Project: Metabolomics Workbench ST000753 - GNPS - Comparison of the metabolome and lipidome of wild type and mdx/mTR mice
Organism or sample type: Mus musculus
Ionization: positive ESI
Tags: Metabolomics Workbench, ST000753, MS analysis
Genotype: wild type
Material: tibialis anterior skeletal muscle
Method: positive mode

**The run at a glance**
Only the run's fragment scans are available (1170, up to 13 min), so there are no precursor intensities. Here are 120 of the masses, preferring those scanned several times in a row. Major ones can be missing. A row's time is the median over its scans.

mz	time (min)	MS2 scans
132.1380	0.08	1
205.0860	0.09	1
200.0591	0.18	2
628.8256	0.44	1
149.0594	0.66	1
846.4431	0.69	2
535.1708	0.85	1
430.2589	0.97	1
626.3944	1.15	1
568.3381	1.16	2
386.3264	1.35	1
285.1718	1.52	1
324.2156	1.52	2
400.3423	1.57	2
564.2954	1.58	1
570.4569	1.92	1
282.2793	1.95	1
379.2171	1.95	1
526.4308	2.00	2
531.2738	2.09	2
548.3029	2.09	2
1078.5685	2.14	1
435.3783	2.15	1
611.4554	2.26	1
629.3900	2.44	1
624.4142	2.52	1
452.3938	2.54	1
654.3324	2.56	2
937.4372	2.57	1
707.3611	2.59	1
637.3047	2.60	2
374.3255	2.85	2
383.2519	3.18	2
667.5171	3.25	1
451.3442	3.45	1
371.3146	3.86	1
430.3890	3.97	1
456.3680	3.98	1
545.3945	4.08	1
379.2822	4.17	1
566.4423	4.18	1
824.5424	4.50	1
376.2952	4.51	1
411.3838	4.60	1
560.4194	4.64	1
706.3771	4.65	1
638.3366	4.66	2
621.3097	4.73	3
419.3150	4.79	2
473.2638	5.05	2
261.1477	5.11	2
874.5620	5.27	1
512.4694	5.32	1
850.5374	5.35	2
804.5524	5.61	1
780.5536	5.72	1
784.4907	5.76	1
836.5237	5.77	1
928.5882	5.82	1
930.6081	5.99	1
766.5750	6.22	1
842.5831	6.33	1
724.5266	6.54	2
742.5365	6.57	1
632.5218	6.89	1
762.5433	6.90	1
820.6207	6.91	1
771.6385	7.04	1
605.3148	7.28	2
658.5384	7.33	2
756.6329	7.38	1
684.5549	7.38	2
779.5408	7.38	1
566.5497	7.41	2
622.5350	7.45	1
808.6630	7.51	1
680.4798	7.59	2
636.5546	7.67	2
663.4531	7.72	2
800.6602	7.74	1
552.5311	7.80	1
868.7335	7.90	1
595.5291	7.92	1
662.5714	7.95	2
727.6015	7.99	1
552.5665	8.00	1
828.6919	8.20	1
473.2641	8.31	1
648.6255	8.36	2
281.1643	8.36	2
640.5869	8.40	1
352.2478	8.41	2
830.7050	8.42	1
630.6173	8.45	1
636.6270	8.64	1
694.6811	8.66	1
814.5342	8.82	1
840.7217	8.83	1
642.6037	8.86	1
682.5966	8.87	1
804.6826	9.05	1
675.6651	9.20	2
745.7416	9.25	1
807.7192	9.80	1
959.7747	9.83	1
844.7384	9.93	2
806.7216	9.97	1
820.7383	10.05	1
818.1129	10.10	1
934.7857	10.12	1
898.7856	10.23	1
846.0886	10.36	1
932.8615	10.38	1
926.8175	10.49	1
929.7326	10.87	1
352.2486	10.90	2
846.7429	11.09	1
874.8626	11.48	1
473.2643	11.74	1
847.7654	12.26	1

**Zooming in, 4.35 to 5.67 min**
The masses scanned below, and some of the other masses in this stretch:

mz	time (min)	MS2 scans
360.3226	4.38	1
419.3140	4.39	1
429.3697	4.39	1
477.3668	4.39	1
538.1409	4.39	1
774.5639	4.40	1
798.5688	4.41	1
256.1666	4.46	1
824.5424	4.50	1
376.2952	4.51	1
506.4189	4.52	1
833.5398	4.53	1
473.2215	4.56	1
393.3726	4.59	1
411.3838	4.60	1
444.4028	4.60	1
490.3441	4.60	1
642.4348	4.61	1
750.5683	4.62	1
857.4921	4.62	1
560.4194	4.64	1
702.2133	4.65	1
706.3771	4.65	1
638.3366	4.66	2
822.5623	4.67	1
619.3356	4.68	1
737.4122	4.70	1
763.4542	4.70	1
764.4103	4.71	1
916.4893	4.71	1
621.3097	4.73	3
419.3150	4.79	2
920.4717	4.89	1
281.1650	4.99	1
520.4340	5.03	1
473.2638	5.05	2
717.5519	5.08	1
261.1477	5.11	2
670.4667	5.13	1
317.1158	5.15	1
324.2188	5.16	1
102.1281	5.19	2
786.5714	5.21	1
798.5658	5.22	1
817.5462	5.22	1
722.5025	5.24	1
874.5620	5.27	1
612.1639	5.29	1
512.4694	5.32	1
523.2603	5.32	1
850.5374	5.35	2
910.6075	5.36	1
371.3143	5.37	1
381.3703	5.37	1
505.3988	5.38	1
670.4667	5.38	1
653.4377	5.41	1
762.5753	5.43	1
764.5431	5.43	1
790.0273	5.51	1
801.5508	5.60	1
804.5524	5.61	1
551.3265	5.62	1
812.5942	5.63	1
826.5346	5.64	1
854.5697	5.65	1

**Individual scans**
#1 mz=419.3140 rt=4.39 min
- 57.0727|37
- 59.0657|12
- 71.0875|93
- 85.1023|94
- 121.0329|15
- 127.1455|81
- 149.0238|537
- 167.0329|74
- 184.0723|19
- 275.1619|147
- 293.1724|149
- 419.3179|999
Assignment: No confident formula. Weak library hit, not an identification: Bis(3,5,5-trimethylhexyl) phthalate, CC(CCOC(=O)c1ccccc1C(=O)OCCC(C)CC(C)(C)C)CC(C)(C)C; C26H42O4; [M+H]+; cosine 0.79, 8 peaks.

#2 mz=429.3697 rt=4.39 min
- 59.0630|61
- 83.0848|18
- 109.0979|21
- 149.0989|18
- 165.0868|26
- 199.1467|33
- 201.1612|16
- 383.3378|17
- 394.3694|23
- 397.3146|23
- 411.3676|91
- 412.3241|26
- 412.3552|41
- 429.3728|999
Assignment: By mass alone: 83.0848 C6H11+. No confident formula. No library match.

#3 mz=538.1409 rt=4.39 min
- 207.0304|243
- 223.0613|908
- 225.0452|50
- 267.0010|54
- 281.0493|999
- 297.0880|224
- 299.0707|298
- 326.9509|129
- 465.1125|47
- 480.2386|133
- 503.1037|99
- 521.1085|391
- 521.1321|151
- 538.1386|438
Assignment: Likely siloxane background ion. Confidence 0.95.

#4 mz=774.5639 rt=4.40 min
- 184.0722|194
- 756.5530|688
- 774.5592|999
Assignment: A weak lead: PS O-36:2, C42H80NO9P, [M+H]+. Confidence 0.64.
Annotated peaks: 774.5592 C42H81NO9P+ precursor; 756.5530 C42H79NO8P+ (H2O lost); 184.0722 C5H15NO4P+

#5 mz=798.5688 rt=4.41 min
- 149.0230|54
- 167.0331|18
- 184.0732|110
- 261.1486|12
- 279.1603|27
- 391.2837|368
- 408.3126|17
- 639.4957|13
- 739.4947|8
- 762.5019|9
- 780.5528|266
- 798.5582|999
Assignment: A weak lead: PC 36:4;O, C44H80NO9P, [M+H]+. This scan alone may not settle the call. Confidence 0.51.
Annotated peaks: 798.5582 C44H81NO9P+ precursor; 780.5528 C44H79NO8P+ (H2O lost); 408.3126 C24H42NO4+; 391.2837 C24H39O4+; 279.1603 C16H23O4+; 184.0732 C5H15NO4P+; 167.0331 C8H7O4+; 149.0230 C8H5O3+

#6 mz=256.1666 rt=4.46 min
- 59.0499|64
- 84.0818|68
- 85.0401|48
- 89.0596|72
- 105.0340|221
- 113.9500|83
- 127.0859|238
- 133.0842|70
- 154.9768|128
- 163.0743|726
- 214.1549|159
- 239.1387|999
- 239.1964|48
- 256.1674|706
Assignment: Precursor loses C2H2O to 214.1549. Ranked ion formulas (unconfirmed): C12H22N3O3+, score 0.67. If right, neutral C12H21N3O3, [M+H]+. Assuming C12H22N3O3+: assigned product ions: 239.1387 C12H19N2O3+, 214.1549 C10H20N3O2+, 163.0743 C10H11O2+, 127.0859 C6H11N2O+, 105.0340 C7H5O+, 85.0401 C3H5N2O+, 59.0499 C3H7O+. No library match.

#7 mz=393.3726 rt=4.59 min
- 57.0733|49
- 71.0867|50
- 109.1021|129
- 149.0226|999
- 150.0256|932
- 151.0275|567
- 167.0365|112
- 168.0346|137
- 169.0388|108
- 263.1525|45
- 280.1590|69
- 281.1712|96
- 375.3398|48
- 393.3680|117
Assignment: Tentative composition C26H49O2+. Another ion of the same compound would help confirm this. Much of the strong signal is not assigned to this ion.

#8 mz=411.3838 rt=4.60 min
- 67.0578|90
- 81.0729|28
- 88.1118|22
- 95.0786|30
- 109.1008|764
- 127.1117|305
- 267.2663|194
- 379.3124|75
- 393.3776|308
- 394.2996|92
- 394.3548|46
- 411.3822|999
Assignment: Composition C26H51O3+; not identified further. Confidence 0.95. Likely class: Fatty Acyls. This scan alone may not settle the call.
Annotated peaks: 411.3822 C26H51O3+ precursor; 267.2663 C18H35O+; 127.1117 C8H15O+; 109.1008 C8H13+

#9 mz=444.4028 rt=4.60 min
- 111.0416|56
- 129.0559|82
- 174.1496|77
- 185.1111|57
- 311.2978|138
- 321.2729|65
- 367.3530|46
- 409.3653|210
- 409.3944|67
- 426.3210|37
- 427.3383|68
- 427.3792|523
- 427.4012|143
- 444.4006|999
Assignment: Precursor loses H2O + NH3 to 409.3653. Ranked ion formulas (unconfirmed): C26H54NO4+, score 0.81. Assuming C26H54NO4+: fragment formulas: 427.3792 C26H51O4+, 409.3653 C26H49O3+, 174.1496 C9H20NO2+. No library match.

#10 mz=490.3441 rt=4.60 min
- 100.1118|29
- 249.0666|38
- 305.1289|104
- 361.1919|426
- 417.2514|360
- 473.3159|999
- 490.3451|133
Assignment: Tentative composition C29H49NO3P+. Confidence 0.64.
Annotated peaks: 490.3451 C29H49NO3P+ precursor; 473.3159 C29H46O3P+ (NH3 lost); 361.1919 C21H30O3P+; 305.1289 C17H22O3P+

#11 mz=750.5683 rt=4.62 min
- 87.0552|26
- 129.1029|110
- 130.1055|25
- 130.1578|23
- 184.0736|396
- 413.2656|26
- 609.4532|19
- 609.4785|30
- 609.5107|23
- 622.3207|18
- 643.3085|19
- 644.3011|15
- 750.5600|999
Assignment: By mass alone: 129.1029 C6H13N2O+, 87.0552 C3H7N2O+. No confident formula. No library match.

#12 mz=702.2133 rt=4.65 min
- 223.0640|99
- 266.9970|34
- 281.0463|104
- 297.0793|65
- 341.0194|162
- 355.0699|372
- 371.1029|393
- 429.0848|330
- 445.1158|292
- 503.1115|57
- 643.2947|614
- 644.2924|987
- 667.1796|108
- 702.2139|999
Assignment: Likely siloxane background ion. Confidence 0.95.

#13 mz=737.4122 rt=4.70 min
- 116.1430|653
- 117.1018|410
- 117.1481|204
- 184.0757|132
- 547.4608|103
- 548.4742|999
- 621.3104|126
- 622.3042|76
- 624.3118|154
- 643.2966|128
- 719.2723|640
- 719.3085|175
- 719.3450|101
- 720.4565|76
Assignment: By mass alone: 117.1018 C5H13N2O+, 116.1430 C7H18N+. No confident formula. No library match.

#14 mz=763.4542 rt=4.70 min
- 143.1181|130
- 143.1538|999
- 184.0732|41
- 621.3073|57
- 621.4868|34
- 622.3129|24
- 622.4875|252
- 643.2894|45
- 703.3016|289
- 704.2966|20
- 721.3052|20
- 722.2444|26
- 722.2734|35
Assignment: By mass alone: 143.1538 C8H19N2+, 143.1181 C7H15N2O+. No confident formula. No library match.

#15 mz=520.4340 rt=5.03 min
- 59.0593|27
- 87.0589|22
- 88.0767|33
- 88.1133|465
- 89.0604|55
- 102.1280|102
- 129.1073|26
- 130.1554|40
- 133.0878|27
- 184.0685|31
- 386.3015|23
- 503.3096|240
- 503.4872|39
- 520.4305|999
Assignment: By mass alone: 102.1280 C6H16N+, 89.0604 C4H9O2+, 59.0593 C2H7N2+. No confident formula. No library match.

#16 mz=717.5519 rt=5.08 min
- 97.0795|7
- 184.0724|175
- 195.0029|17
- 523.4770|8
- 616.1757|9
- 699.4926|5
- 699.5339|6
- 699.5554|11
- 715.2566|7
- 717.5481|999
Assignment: A weak lead: SM 34:2;O3, C39H77N2O7P, [M+H]+. Confidence 0.51.
Annotated peaks: 717.5481 C39H78N2O7P+ precursor; 184.0724 C5H15NO4P+

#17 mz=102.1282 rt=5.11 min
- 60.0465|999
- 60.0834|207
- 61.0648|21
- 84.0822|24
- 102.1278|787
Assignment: Tentative composition C6H16N+.

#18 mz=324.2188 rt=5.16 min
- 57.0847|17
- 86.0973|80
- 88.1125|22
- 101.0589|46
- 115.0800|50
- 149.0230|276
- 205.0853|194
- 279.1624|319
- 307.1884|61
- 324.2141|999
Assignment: By mass alone: 88.1125 C5H14N+, 86.0973 C5H12N+. No confident formula. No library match.

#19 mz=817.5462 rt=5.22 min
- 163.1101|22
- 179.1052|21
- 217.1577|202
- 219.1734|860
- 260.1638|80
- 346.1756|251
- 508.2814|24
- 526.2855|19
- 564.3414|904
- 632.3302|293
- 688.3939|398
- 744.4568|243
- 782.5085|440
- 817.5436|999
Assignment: Ion C48H73N4O7+, likely [M+NH4]+ of C48H69N3O7; structure open. Confidence 0.74. Likely class: Benzene and substituted derivatives.
Annotated peaks: 817.5436 C48H73N4O7+ precursor; 782.5085 C48H68N3O6+ (H2O + NH3 lost); 744.4568 C44H62N3O7+ (C4H11N lost); 688.3939 C40H54N3O7+; 632.3302 C36H46N3O7+; 564.3414 C33H46N3O5+; 346.1756 C18H24N3O4+; 260.1638 C16H22NO2+; 219.1734 C15H23O+; 217.1577 C15H21O+
Structure candidates for C48H69N3O7 [M+NH4]+, most likely first: CC(C)(C)c1cc(Cn2c(=O)n(Cc3cc(C(C)(C)C)c(O)c(C(C)(C)C)c3)c(=O)n(C(O)c3cc(C(C)(C)C)c(O)c(C(C)(C)C)c3)c2=O)cc(C(C)(C)C)c1O (in silico) (12%); CC(C)(C)c1cc(Cn2c(=O)n(Cc3cc(C(C)(C)C)c(O)c(C(C)(C)C)c3)c(=O)n(Cc3cc(C(C)(C)C)c(O)c(C(C)(C)CO)c3)c2=O)cc(C(C)(C)C)c1O (in silico) (4%); other (84%)

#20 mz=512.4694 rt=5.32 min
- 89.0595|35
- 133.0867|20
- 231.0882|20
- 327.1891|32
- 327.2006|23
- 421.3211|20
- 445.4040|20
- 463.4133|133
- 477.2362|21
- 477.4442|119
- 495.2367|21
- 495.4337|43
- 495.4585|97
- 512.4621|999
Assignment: By mass alone: 89.0595 C4H9O2+. No confident formula. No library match.

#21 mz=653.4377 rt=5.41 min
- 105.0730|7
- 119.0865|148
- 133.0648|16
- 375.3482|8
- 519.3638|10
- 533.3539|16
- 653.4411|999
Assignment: Tentative composition C40H61O7+. Another ion of the same compound would help confirm this.

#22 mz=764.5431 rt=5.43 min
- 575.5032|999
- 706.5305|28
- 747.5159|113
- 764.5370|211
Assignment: Lipid: PG 34:2 (C40H75O10P, [M+NH4]+).
Annotated peaks: 764.5370 C40H79NO10P+ precursor; 747.5159 C40H76O10P+ (NH3 lost); 575.5032 C37H67O4+

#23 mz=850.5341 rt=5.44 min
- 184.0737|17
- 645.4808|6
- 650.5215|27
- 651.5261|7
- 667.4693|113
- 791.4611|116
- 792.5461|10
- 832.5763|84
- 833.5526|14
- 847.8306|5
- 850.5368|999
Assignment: Ion C48H78NNaO8P+, likely [M+Na]+ of C48H78NO8P; structure open. Confidence 0.86. Likely class: Glycerophospholipids.
Annotated peaks: 850.5368 C48H78NNaO8P+ precursor; 791.4611 C45H69NaO8P+ (C3H9N lost)

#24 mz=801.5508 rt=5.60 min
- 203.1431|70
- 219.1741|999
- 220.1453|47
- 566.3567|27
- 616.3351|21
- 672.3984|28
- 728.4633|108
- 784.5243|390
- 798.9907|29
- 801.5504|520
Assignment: Tentatively Irganox 3114, CC(C)(C)c1cc(Cn2c(=O)n(Cc3cc(C(C)(C)C)c(O)c(C(C)(C)C)c3)c(=O)n(Cc3cc(C(C)(C)C)c(O)c(C(C)(C)C)c3)c2=O)cc(C(C)(C)C)c1O (C48H69N3O6, [M+NH4]+). Confidence 0.66. Likely class: Benzene and substituted derivatives.
Annotated peaks: 801.5504 C48H73N4O6+ precursor; 784.5243 C48H70N3O6+ (NH3 lost); 728.4633 C44H62N3O6+ (C4H11N lost); 219.1741 C15H23O+; 203.1431 C14H19O+
Structure candidates for C48H69N3O6 [M+NH4]+, most likely first: Irganox 3114, CC(C)(C)c1cc(Cn2c(=O)n(Cc3cc(C(C)(C)C)c(O)c(C(C)(C)C)c3)c(=O)n(Cc3cc(C(C)(C)C)c(O)c(C(C)(C)C)c3)c2=O)cc(C(C)(C)C)c1O (66%); other (34%)

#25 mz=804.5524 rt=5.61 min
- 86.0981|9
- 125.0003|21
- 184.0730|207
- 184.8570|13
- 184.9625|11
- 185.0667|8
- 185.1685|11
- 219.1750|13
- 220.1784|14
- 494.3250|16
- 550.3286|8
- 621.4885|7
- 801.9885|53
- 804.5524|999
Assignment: [M+H]+ of PC 38:7, C46H78NO8P (rule-based lipid annotation).
Annotated peaks: 804.5524 C46H79NO8P+ precursor; 219.1750 C15H23O+; 184.0730 C5H15NO4P+; 125.0003 C2H6O4P+

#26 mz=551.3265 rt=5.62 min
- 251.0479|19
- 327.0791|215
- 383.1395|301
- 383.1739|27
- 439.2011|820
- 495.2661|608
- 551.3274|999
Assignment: Tentatively bis(2,4-ditert-butylphenyl) phenyl phosphate, CC(C)(C)c1ccc(OP(=O)(Oc2ccccc2)Oc2ccc(C(C)(C)C)cc2C(C)(C)C)c(C(C)(C)C)c1 (C34H47O4P, [M+H]+). Confidence 0.55. Likely class: Organic phosphoric acids and derivatives.
Annotated peaks: 551.3274 C34H48O4P+ precursor; 495.2661 C30H40O4P+ (C4H8 lost); 439.2011 C26H32O4P+; 383.1395 C22H24O4P+; 327.0791 C18H16O4P+
Structure candidates for C34H47O4P [M+H]+, most likely first: bis(2,4-ditert-butylphenyl) phenyl phosphate, CC(C)(C)c1ccc(OP(=O)(Oc2ccccc2)Oc2ccc(C(C)(C)C)cc2C(C)(C)C)c(C(C)(C)C)c1 (55%); other (45%)

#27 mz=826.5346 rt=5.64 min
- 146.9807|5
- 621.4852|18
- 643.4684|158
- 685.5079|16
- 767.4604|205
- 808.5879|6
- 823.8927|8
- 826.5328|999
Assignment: Comes out with scan 25, and the two masses fit one molecule, C46H78NO8P, as [M+H]+ there and [M+Na]+ here. That would make the ion C46H78NNaO8P+.
Annotated peaks: 826.5328 C46H78NNaO8P+ precursor; 767.4604 C43H69NaO8P+ (C3H9N lost)

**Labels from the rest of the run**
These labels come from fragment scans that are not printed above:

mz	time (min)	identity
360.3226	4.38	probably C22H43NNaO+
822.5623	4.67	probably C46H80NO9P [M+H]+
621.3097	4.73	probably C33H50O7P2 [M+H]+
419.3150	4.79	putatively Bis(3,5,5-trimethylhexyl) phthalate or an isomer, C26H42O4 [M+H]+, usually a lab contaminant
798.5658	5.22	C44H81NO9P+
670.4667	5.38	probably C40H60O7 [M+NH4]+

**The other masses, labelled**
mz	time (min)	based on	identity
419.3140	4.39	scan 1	unknown
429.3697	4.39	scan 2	unknown
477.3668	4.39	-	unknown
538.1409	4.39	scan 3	probably a siloxane background ion
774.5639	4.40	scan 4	tentatively PS O-36:2, C42H80NO9P [M+H]+
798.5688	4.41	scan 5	tentatively PC 36:4;O, C44H80NO9P [M+H]+
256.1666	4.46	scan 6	unknown
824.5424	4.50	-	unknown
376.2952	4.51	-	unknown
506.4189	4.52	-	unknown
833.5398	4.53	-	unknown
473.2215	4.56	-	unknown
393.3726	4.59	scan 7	tentatively C26H49O2+ (the spectrum may be mixed)
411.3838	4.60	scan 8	probably C26H51O3+
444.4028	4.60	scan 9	unknown
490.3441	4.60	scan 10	tentatively C29H49NO3P+
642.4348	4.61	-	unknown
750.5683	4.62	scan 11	unknown
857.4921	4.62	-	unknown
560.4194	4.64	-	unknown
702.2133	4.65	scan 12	probably a siloxane background ion
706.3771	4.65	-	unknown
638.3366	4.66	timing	probably [M+NH4]+ of the molecule that gives 621.3097 (C33H50O7P2)
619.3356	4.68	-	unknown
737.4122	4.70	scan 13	unknown
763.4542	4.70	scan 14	unknown
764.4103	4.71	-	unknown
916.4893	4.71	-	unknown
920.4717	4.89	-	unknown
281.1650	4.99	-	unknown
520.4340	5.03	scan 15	unknown
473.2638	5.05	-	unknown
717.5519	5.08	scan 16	tentatively SM 34:2;O3, C39H77N2O7P [M+H]+
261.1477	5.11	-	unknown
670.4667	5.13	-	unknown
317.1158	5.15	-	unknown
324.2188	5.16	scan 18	unknown
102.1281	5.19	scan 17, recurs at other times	tentatively C6H16N+ (perhaps background, or a peak's tail)
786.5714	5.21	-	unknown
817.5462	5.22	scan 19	probably C48H69N3O7 [M+NH4]+
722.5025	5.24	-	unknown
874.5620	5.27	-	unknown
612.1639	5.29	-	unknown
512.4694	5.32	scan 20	unknown
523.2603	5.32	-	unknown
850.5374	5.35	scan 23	probably C48H78NO8P [M+Na]+
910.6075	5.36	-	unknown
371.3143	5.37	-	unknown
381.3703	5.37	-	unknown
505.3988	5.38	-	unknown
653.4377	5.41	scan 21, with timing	probably [M+H]+ of the molecule that gives 670.4667 (C40H60O7)
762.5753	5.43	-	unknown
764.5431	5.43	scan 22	PG 34:2 or its isomer BMP, C40H75O10P [M+NH4]+
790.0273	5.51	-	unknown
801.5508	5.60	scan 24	tentatively Irganox 3114, C48H69N3O6 [M+NH4]+, usually a lab contaminant
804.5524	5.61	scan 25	PC 38:7, C46H78NO8P [M+H]+
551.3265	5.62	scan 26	tentatively bis(2,4-ditert-butylphenyl) phenyl phosphate, C34H47O4P [M+H]+, usually a lab contaminant
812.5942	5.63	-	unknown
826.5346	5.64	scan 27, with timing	probably [M+Na]+ of the molecule that gives 804.5524 (PC 38:7)
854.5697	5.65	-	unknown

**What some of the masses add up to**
- At 4.73 min, 2 masses probably come from one molecule, C33H50O7P2: 621.3097 [M+H]+ and 638.3366 [M+NH4]+.
- At 5.38 min, 2 masses probably come from one molecule, C40H60O7: 670.4667 [M+NH4]+ and 653.4377 [M+H]+.
- At 5.61 min, 2 masses probably come from one molecule, PC 38:7 (C46H78NO8P): 804.5524 [M+H]+ and 826.5346 [M+Na]+.